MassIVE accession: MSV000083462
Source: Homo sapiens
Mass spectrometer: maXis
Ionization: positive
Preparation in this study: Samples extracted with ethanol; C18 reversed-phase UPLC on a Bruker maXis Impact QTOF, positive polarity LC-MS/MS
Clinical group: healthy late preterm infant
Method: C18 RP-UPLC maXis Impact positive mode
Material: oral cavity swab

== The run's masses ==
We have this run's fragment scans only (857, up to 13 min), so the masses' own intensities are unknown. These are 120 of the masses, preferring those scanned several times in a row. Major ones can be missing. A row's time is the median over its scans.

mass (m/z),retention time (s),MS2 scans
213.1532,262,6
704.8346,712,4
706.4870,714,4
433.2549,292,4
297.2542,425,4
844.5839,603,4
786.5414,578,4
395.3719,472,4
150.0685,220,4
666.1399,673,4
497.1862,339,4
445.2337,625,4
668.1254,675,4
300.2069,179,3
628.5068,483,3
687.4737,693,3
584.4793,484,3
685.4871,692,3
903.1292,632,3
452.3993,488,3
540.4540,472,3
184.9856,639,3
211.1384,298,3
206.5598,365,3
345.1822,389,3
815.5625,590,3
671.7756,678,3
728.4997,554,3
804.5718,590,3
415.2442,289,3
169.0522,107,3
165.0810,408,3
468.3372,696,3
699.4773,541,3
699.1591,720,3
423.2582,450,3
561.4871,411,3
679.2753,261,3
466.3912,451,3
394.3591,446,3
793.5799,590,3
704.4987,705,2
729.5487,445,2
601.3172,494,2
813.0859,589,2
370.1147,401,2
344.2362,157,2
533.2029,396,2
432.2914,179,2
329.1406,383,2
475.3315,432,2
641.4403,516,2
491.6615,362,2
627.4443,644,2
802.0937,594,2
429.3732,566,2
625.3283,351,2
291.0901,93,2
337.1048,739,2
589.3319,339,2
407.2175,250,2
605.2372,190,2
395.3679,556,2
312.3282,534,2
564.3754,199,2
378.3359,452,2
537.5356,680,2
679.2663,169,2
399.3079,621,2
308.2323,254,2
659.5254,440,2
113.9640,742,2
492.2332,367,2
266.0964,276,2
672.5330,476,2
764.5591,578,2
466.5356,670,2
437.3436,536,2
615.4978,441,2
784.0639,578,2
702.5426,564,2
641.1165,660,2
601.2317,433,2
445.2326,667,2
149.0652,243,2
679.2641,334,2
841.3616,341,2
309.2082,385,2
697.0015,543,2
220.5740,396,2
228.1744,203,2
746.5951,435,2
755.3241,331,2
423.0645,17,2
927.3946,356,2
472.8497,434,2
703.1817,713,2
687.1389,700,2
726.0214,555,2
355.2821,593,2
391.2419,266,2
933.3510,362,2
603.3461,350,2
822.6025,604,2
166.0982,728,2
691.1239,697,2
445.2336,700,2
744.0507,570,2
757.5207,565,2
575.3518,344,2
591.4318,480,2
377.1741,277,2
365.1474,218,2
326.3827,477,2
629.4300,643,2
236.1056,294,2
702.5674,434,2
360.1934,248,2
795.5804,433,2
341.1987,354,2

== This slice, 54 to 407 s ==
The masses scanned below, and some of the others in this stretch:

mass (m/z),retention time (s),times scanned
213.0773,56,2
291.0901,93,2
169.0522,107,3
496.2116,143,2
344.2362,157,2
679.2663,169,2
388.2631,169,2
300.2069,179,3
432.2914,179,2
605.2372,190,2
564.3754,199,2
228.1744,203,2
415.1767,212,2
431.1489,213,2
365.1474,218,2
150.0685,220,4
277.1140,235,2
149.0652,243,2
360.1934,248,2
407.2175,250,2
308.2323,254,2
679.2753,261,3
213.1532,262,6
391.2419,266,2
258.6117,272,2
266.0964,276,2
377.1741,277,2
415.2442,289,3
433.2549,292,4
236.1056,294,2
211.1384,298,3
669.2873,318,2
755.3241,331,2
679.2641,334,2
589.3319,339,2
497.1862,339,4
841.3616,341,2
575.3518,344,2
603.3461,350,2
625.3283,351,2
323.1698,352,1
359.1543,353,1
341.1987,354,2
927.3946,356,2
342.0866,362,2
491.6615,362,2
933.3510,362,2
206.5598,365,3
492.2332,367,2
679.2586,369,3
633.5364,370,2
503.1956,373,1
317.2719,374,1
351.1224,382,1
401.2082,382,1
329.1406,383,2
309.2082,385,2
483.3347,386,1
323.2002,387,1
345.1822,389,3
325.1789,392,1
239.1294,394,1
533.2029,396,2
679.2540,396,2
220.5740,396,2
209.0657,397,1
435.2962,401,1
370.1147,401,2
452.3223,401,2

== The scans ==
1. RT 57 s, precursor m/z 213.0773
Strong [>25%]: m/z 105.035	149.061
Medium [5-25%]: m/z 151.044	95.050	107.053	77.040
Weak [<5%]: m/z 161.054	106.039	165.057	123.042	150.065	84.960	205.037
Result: Ion C10H13O5+, likely [M+H]+ of C10H12O5; structure open. (p = 0.91).
Annotated peaks:
- 77.040: C6H5+
- 95.050: C6H7O+
- 105.035: C7H5O+
- 149.061: C9H9O2+ loss of CH2O2 + H2O
- 165.057: C9H9O3+ loss of CH4O2

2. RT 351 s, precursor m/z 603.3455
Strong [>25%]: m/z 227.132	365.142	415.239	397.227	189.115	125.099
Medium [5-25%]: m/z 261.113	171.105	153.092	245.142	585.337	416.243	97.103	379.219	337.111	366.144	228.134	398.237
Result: Best ion formula, uncertain: C30H51O12+. This scan alone may not settle the call. Much of the strong signal is not assigned to this ion.

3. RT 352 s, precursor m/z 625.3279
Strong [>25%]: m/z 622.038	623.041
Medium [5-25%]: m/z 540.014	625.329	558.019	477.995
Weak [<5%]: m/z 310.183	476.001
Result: Best ion formula, uncertain: C30H50NaO12+. This scan alone may not settle the call. Much of the strong signal is not assigned to this ion.

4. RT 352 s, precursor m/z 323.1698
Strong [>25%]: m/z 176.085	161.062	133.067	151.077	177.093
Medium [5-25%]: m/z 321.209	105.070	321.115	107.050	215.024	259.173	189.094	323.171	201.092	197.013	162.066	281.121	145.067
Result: Mass differences fit C3H6 to 281.121. Tentative formulas, best first: C18H27O3S+ 0.17.

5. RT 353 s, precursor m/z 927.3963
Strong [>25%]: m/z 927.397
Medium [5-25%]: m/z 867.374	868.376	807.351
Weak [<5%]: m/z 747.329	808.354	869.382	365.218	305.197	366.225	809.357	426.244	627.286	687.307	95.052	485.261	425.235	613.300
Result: Mass differences fit C2H4O2 to 867.374, C6H12O6 to 747.329.

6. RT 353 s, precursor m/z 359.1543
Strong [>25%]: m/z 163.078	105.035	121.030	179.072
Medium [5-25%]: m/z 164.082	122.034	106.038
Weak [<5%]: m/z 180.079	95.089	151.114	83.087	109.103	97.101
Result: Ion C20H23O6+, likely [M+H]+ of C20H22O6; structure open. (p = 0.96). Class: Benzene and substituted derivatives.
Annotated peaks:
- 105.035: C7H5O+
- 121.030: C7H5O2+
- 151.114: C10H15O+
- 179.072: C10H11O3+

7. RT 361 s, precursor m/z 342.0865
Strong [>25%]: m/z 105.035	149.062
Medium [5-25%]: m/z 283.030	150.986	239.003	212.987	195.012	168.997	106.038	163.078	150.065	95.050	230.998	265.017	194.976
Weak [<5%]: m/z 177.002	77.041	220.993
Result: Tentative formulas, best first: C10H21N3O6PS+ 0.30; C11H21ClN3O5S+ 0.25.

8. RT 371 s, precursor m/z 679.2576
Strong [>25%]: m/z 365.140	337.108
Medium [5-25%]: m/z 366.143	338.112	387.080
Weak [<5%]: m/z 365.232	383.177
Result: Best ion formula, uncertain: C38H40NaO10+. This ion alone may not settle the call. (p = 0.68)

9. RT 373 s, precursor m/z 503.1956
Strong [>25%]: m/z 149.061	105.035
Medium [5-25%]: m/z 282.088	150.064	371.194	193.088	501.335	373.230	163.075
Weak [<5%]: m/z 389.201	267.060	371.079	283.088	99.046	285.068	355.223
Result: Ion C26H31O10+, likely [M+H]+ of C26H30O10; structure open. This scan alone may not settle the call. (p = 0.70).
Annotated peaks:
- 105.035: C7H5O+
- 149.061: C9H9O2+
- 163.075: C10H11O2+
- 193.088: C11H13O3+
Ranked candidates for C26H30O10 [M+H]+:
- O=C(CCC(=O)OCCOCCOC(=O)c1ccccc1)OCCOCCOC(=O)c1ccccc1 (in silico), p=0.10
- other, p=0.90

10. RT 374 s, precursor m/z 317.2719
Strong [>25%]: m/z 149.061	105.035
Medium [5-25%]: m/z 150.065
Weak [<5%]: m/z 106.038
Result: Ion C18H37O4+, likely [M+H]+ of C18H36O4; structure open.

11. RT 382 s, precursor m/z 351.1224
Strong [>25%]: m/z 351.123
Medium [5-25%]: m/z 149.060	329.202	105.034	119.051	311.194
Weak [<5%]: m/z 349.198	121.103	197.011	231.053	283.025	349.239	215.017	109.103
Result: Ion formula C21H19O5+; adduct and structure open. This scan alone may not settle the call.

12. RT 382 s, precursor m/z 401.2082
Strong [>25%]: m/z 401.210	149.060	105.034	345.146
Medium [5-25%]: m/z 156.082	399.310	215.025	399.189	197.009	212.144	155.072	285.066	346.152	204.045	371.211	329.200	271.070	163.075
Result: Mass differences fit C4H8 to 345.146. Tentative formulas, best first: C22H29N2O5+ 0.40.

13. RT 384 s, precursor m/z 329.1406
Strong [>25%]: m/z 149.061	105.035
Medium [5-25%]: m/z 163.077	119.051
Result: [M+H]+ of C19H20O5; best candidate, uncertain: 2-(2-benzoyloxyethoxy)ethyl 4-methylbenzoate, Cc1ccc(C(=O)OCCOCCOC(=O)c2ccccc2)cc1. (p = 0.60). Class: Benzene and substituted derivatives.
Annotated peaks:
- 105.035: C7H5O+
- 119.051: C8H7O+
- 149.061: C9H9O2+
- 163.077: C10H11O2+
Ranked candidates for C19H20O5 [M+H]+:
- 2-(2-benzoyloxyethoxy)ethyl 4-methylbenzoate, Cc1ccc(C(=O)OCCOCCOC(=O)c2ccccc2)cc1, p=0.60
- other, p=0.40

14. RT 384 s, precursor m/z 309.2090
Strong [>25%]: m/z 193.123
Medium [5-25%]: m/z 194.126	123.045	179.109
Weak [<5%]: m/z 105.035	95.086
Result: Ion C18H29O4+, likely [M+H]+ of C18H28O4; structure open. (p = 0.80).
Annotated peaks:
- 105.035: C7H5O+
- 123.045: C7H7O2+
- 179.109: C11H15O2+
- 193.123: C12H17O2+

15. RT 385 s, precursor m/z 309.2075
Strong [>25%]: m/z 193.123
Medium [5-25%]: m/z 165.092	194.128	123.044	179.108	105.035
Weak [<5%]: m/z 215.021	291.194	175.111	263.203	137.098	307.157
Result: Best ion formula, uncertain: C18H29O4+. (p = 0.88).
Annotated peaks:
- 105.035: C7H5O+
- 123.044: C7H7O2+
- 165.092: C10H13O2+
- 179.108: C11H15O2+
- 193.123: C12H17O2+

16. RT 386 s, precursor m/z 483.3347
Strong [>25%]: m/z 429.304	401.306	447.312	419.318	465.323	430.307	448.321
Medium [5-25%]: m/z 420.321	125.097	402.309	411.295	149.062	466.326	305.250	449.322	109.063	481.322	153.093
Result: Best ion formula, uncertain: C27H47O7+. This scan alone may not settle the call. (p = 0.72).
Annotated peaks:
- 109.063: C7H9O+
- 125.097: C8H13O+
- 149.062: C9H9O2+
- 153.093: C9H13O2+
- 305.250: C20H33O2+
- 401.306: C26H41O3+
- 411.295: C27H39O3+
- 419.318: C26H43O4+ loss of CH2O2 + H2O
- 429.304: C27H41O4+ loss of 3 H2O
- 447.312: C27H43O5+ loss of 2 H2O
- 465.323: C27H45O6+ loss of H2O

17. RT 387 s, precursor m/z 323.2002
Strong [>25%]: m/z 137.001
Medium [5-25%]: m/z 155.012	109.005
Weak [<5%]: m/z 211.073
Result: Ion C15H32O5P+, likely [M+H]+ of C15H31O5P; structure open. (p = 0.73). Class: Organic phosphonic acids and derivatives. This scan alone may not settle the call.
Annotated peaks:
- 109.005: C2H6O3P+
- 137.001: C3H6O4P+
- 211.073: C7H16O5P+
Ranked candidates for C15H31O5P [M+H]+:
- butyl 3-dibutoxyphosphorylpropanoate, CCCCOC(=O)CCP(=O)(OCCCC)OCCCC, p=0.36
- other, p=0.64

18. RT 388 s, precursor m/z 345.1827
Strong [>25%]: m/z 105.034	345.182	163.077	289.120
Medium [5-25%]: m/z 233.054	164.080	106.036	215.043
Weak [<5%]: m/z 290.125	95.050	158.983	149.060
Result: Elutes with scan 17, and together they fit one molecule, C15H31O5P, as [M+H]+ there and [M+Na]+ here. The ion is then C15H31NaO5P+.
Annotated peaks:
- 95.050: C6H7O+
- 105.034: C7H5O+
- 163.077: C10H11O2+
- 215.043: C7H13NaO4P+
- 233.054: C7H15NaO5P+
- 289.120: C11H23NaO5P+ loss of C4H8
- 345.182: C15H31NaO5P+ (precursor)
Ranked candidates for C15H31O5P [M+Na]+:
- butyl 3-dibutoxyphosphorylpropanoate, CCCCOC(=O)CCP(=O)(OCCCC)OCCCC, p=0.33
- butyl 2-dibutoxyphosphorylpropanoate, CCCCOC(=O)C(C)P(=O)(OCCCC)OCCCC, p=0.05
- other, p=0.62

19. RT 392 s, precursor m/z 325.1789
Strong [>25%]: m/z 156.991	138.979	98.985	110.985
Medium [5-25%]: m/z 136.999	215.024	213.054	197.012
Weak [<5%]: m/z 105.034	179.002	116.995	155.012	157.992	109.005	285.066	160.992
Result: Ion C14H30O6P+, likely [M+H]+ of C14H29O6P; structure open. (p = 0.76).
Annotated peaks:
- 98.985: H4O4P+
- 105.034: C7H5O+
- 110.985: CH4O4P+
- 136.999: C3H6O4P+
- 138.979: C2H4O5P+
- 156.991: C2H6O6P+
- 213.054: C6H14O6P+
Ranked candidates for C14H29O6P [M+H]+:
- CCCCOC(=O)COP(=O)(OCCCC)OCCCC (in silico), p=0.10
- other, p=0.90

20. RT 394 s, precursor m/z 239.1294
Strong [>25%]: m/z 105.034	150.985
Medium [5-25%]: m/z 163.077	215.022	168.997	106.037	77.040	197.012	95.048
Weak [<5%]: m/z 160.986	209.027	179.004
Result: Ion C13H19O4+, likely [M+H]+ of C13H18O4; structure open. This scan alone may not settle the call. (p = 0.92).
Annotated peaks:
- 77.040: C6H5+
- 95.048: C6H7O+
- 105.034: C7H5O+
- 163.077: C10H11O2+ loss of C3H8O2

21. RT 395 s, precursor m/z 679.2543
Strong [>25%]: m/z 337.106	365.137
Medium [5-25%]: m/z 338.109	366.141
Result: Ion C38H40NaO10+, likely [2M+Na]+ of C19H20O5; structure open. This ion alone may not settle the call. (p = 0.71)

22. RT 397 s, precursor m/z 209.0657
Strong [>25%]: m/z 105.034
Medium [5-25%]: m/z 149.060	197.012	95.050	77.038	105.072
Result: The ion at 105.034 would be the monomer if this is a proton-bound dimer. Tentative formulas, best first: C6H8F3N4O+ 0.64; C8H9N4O3+ 0.18; C7H13O7+ 0.11. The first would be C6H7F3N4O as [M+H]+.

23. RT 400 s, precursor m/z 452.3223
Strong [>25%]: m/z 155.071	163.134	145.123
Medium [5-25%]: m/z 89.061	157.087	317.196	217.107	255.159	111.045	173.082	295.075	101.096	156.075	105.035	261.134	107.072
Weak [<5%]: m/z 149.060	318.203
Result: [M+NH4]+ of C22H42O8; best candidate, uncertain: Bis[2-(2-butoxyethoxy)ethyl] hexandioate, CCCCOCCOCCOC(=O)CCCCC(=O)OCCOCCOCCCC. (p = 0.67).
Annotated peaks:
- 89.061: C4H9O2+
- 101.096: C6H13O+
- 105.035: C7H5O+
- 107.072: C4H11O3+
- 111.045: C6H7O2+
- 145.123: C8H17O2+
- 149.060: C9H9O2+
- 155.071: C8H11O3+
- 157.087: C8H13O3+
- 163.134: C8H19O3+
- 173.082: C8H13O4+
- 217.107: C10H17O5+
Ranked candidates for C22H42O8 [M+NH4]+:
- Bis[2-(2-butoxyethoxy)ethyl] hexandioate, CCCCOCCOCCOC(=O)CCCCC(=O)OCCOCCOCCCC, p=0.67
- bis[2-[2-(2-methylpropoxy)ethoxy]ethyl] hexanedioate, CC(C)COCCOCCOC(=O)CCCCC(=O)OCCOCCOCC(C)C, p=0.05
- other, p=0.28

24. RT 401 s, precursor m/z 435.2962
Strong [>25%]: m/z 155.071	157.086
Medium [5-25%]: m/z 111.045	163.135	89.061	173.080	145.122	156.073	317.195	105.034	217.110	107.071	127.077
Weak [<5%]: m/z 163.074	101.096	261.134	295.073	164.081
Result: Appears at about the same time as scan 23, and together they fit one molecule, C22H42O8, as [M+NH4]+ there and [M+H]+ here. C22H42O8, [M+H]+: Bis[2-(2-butoxyethoxy)ethyl] hexandioate or an isomer (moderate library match). C(COCCCC)OCCOC(=O)CCCCC(=O)OCCOCCOCCCC.
Annotated peaks:
- 89.061: C4H9O2+
- 101.096: C6H13O+
- 107.071: C4H11O3+
- 111.045: C6H7O2+
- 127.077: C7H11O2+
- 145.122: C8H17O2+
- 155.071: C8H11O3+
- 157.086: C8H13O3+
- 173.080: C8H13O4+
- 217.110: C10H17O5+
- 261.134: C12H21O6+
- 317.195: C16H29O6+

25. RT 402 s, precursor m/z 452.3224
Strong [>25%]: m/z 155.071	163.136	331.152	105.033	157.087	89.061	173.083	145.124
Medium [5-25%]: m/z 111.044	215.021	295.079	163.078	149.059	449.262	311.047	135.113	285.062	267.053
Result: Ion formula C22H46NO8+; adduct and structure open. (p = 1.00).
Annotated peaks:
- 89.061: C4H9O2+
- 105.033: C7H5O+
- 111.044: C6H7O2+
- 145.124: C8H17O2+
- 149.059: C9H9O2+
- 155.071: C8H11O3+
- 157.087: C8H13O3+
- 173.083: C8H13O4+

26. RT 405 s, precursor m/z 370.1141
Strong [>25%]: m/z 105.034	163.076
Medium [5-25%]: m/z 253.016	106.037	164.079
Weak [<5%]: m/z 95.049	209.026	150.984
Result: Unassigned.

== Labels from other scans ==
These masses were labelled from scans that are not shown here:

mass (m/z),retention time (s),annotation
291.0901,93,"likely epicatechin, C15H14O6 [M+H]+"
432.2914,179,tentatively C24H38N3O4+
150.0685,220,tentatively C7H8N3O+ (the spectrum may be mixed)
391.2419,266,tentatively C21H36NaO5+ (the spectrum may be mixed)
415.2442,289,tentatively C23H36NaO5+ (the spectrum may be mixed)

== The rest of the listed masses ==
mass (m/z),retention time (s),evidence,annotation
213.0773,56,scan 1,probably C10H12O5 [M+H]+
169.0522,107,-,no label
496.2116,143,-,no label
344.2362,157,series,"likely an ethoxylated polymer, one of a series 44.026 Da apart in neutral mass"
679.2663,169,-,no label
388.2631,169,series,"likely an ethoxylated polymer, one of a series 44.026 Da apart in neutral mass"
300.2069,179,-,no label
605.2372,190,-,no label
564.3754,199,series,"likely an ethoxylated polymer, one of a series 44.026 Da apart in neutral mass"
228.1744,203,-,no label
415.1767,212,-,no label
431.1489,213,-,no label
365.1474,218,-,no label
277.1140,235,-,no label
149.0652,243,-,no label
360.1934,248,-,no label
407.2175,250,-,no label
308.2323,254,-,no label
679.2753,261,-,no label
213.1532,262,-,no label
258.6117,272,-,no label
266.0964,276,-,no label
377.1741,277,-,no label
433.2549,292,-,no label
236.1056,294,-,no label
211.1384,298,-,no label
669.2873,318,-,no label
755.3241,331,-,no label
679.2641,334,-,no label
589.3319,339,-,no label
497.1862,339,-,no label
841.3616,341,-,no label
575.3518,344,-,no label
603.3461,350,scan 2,tentatively C30H51O12+ (the spectrum may be mixed)
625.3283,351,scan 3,tentatively C30H50NaO12+ (the spectrum may be mixed)
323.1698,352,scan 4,no label
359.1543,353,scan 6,probably C20H22O6 [M+H]+
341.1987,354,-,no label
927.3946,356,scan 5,no label
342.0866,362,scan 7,no label
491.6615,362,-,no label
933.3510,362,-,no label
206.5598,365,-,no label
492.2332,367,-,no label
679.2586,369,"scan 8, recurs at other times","tentatively C38H40NaO10+ (perhaps background, or a peak's tail)"
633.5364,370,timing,probably [2M+H]+ of the molecule that gives 317.2719 (C18H36O4)
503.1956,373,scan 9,probably C26H30O10 [M+H]+
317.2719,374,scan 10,probably C18H36O4 [M+H]+
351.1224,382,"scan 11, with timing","probably C21H19O5+, though it may just be [M+Na]+ of the molecule that gives 329.1406 (tentatively 2-(2-benzoyloxyethoxy)ethyl 4-methylbenzoate), usually a lab contaminant"
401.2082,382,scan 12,no label
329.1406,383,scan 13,"tentatively 2-(2-benzoyloxyethoxy)ethyl 4-methylbenzoate, C19H20O5 [M+H]+, usually a lab contaminant"
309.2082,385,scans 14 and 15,probably C18H28O4 [M+H]+
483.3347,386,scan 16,tentatively C27H47O7+
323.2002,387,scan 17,probably C15H31O5P [M+H]+
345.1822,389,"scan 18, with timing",probably [M+Na]+ of the molecule that gives 323.2002 (C15H31O5P)
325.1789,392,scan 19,probably C14H29O6P [M+H]+
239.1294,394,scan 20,probably C13H18O4 [M+H]+
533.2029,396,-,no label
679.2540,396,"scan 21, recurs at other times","probably C19H20O5 [2M+Na]+ (perhaps background, or a peak's tail)"
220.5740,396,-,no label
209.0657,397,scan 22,no label
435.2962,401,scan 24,"tentatively Bis[2-(2-butoxyethoxy)ethyl] hexandioate or an isomer, C22H42O8 [M+H]+, usually a lab contaminant"
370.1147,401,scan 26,no label
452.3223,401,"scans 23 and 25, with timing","probably [M+NH4]+ of the molecule that gives 435.2962 (tentatively Bis[2-(2-butoxyethoxy)ethyl] hexandioate or an isomer), usually a lab contaminant"

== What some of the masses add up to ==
- At 374 s, 2 masses probably come from one molecule, C18H36O4: 317.2719 [M+H]+ and 633.5364 [2M+H]+.
- At 387 s, 2 masses probably come from one molecule, C15H31O5P: 323.2002 [M+H]+ and 345.1822 [M+Na]+.
- At 401 s, 2 masses probably come from one molecule, tentatively Bis[2-(2-butoxyethoxy)ethyl] hexandioate or an isomer (C22H42O8), usually a lab contaminant: 435.2962 [M+H]+ and 452.3223 [M+NH4]+.